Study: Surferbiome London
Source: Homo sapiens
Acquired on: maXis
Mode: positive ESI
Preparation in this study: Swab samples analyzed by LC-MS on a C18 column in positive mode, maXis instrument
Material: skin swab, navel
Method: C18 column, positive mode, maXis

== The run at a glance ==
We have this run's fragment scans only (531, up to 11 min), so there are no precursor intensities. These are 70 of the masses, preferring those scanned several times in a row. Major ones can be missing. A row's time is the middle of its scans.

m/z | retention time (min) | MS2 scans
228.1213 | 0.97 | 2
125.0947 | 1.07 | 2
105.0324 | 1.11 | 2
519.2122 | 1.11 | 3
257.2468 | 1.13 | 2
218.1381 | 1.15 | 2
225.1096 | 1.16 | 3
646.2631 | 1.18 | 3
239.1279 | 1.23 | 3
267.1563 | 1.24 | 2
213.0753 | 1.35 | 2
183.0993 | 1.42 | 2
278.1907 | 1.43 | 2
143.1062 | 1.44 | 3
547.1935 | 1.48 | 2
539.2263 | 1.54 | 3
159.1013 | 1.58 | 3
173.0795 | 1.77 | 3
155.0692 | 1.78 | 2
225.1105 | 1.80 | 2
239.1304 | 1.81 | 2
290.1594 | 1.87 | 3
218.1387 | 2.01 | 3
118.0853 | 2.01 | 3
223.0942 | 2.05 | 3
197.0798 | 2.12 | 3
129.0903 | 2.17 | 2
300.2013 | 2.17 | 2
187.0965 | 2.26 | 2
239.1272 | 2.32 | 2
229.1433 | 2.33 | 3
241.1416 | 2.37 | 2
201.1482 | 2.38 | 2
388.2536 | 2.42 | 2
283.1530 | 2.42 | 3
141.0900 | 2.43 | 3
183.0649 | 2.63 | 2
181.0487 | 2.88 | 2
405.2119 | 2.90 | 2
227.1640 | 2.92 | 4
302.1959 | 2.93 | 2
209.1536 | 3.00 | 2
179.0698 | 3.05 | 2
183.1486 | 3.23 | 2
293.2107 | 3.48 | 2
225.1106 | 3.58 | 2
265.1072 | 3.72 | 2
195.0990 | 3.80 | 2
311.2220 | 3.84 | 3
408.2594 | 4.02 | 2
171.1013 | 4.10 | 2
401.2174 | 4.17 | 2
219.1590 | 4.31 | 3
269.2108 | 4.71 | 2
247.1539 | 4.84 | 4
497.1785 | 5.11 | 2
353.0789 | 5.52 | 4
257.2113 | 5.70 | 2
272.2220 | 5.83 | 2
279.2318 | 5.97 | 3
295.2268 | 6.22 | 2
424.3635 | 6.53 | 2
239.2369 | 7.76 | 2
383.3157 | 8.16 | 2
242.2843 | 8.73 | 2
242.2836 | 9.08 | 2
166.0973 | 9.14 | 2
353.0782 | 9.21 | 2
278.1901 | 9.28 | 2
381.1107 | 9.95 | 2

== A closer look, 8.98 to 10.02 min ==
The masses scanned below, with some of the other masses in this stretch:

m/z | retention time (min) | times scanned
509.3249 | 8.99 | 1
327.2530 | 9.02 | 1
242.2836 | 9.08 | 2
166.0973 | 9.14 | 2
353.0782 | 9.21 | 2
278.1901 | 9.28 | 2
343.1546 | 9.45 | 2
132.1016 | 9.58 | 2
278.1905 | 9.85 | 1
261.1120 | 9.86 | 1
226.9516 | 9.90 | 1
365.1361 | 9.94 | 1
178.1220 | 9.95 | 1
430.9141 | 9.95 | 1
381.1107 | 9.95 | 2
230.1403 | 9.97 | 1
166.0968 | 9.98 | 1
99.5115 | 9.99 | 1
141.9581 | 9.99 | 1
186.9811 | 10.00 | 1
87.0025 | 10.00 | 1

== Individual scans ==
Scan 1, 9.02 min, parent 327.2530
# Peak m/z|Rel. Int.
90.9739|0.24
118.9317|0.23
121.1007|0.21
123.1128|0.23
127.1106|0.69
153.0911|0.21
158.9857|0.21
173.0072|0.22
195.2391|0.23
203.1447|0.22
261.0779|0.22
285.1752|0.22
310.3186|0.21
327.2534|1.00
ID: Best ion formula, uncertain: C19H35O4+. Much of the strong signal is not assigned to this ion.

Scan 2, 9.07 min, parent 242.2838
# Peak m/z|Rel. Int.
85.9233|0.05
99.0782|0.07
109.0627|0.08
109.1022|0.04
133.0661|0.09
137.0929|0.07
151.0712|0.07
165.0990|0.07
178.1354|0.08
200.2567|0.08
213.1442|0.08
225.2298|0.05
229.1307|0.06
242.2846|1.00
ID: Best ion formula, uncertain: C16H36N+. This scan alone may not settle the call.

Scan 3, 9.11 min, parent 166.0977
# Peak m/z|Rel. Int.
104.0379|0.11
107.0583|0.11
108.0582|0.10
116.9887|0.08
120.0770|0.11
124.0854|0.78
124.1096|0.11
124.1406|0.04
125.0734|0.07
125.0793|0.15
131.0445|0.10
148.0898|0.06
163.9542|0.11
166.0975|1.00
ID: Composition C8H12N3O+; not identified further. This scan alone may not settle the call.

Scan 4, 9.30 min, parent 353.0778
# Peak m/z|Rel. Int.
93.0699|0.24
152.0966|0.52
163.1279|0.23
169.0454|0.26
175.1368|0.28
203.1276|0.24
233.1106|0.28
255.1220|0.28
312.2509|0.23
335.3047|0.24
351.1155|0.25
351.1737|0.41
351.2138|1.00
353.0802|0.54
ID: Small ions: 93.0699 C7H9+.

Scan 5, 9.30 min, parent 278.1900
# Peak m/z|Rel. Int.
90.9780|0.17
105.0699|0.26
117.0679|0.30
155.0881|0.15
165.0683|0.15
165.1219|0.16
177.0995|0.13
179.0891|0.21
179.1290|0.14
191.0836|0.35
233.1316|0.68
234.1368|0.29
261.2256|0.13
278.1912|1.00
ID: Composition C20H24N+; not identified further. Much of the strong signal is not assigned to this ion.

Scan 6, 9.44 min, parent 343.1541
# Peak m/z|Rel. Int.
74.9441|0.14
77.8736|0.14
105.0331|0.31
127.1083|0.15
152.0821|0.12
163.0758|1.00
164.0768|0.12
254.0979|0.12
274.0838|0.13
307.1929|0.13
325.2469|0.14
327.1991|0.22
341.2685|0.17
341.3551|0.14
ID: Composition C20H23O5+; not identified further. Much of the strong signal is not assigned to this ion.

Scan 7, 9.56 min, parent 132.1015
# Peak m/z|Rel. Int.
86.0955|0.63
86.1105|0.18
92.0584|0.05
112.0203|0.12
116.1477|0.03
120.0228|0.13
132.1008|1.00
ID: Likely formula C6H13NO2 ([M+H]+, ion C6H14NO2+). Estimated probability 0.96.
Peak formulas, by exact mass:
  86.0955 C5H12N+ loss of CH2O2
  132.1008 C6H14NO2+ precursor

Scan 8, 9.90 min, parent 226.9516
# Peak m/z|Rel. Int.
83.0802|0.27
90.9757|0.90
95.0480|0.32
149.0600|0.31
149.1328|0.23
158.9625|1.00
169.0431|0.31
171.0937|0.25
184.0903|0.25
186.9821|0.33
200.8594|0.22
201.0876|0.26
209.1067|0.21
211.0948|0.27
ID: Likely salt cluster ion. This scan alone may not settle the call. Estimated probability 0.95.

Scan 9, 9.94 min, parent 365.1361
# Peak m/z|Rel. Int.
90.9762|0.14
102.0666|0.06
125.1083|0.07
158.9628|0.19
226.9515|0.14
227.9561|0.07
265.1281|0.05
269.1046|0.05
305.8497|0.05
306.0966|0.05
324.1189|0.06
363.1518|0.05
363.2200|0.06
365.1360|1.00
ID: Best ion formula, uncertain: C20H22NaO5+. This ion alone may not settle the call.

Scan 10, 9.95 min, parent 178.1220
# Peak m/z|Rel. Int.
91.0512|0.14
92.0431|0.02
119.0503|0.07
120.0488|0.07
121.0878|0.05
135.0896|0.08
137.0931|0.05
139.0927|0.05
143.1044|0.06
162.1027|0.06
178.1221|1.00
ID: Composition C11H16NO+; not identified further. This scan alone may not settle the call.

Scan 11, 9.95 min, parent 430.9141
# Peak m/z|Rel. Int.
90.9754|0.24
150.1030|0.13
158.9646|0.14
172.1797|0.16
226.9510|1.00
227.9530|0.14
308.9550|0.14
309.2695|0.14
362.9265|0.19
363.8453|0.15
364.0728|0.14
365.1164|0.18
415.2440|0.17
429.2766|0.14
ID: Likely salt cluster ion. This scan alone may not settle the call. Estimated probability 0.66.

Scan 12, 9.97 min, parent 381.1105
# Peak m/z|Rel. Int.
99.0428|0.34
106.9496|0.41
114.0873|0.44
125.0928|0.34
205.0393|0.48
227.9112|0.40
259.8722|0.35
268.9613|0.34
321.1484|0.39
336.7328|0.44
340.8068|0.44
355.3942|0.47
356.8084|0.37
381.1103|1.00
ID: Best ion formula, uncertain: C20H22KO5+. This ion alone may not settle the call. Much of the strong signal is not assigned to this ion.

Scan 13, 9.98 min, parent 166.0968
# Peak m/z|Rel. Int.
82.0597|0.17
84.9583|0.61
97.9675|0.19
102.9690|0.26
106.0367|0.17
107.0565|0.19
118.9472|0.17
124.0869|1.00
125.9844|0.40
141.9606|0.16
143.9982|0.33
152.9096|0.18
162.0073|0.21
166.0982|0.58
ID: Best ion formula, uncertain: C8H12N3O+. This scan alone may not settle the call. Much of the strong signal is not assigned to this ion.

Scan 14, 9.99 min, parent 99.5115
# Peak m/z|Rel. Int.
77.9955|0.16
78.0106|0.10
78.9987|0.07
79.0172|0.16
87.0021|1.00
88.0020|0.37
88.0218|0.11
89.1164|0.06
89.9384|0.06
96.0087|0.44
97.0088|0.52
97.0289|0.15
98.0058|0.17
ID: Unassigned.

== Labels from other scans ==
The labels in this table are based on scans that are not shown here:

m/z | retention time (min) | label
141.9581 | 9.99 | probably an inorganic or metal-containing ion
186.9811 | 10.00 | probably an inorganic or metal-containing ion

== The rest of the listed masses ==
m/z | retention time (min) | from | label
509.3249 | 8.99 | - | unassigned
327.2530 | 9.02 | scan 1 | tentatively C19H35O4+ (the spectrum may be mixed)
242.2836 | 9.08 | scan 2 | tentatively C16H36N+
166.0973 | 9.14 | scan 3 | probably C8H12N3O+
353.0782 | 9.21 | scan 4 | unassigned
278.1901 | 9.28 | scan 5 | probably C20H24N+ (the spectrum may be mixed)
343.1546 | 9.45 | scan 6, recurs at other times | probably C20H23O5+ (the spectrum may be mixed) (perhaps background, or a peak's tail)
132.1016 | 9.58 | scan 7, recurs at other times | probably C6H13NO2 [M+H]+ (perhaps background, or a peak's tail)
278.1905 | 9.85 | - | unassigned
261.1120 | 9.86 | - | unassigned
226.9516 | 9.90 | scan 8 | probably a salt cluster ion
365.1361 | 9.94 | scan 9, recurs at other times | tentatively C20H22NaO5+ (perhaps background, or a peak's tail)
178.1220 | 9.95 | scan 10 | probably C11H16NO+
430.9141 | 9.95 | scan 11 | probably a salt cluster ion
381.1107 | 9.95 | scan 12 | tentatively C20H22KO5+ (the spectrum may be mixed)
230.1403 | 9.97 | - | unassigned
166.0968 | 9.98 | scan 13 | tentatively C8H12N3O+ (the spectrum may be mixed)
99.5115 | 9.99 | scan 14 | unassigned
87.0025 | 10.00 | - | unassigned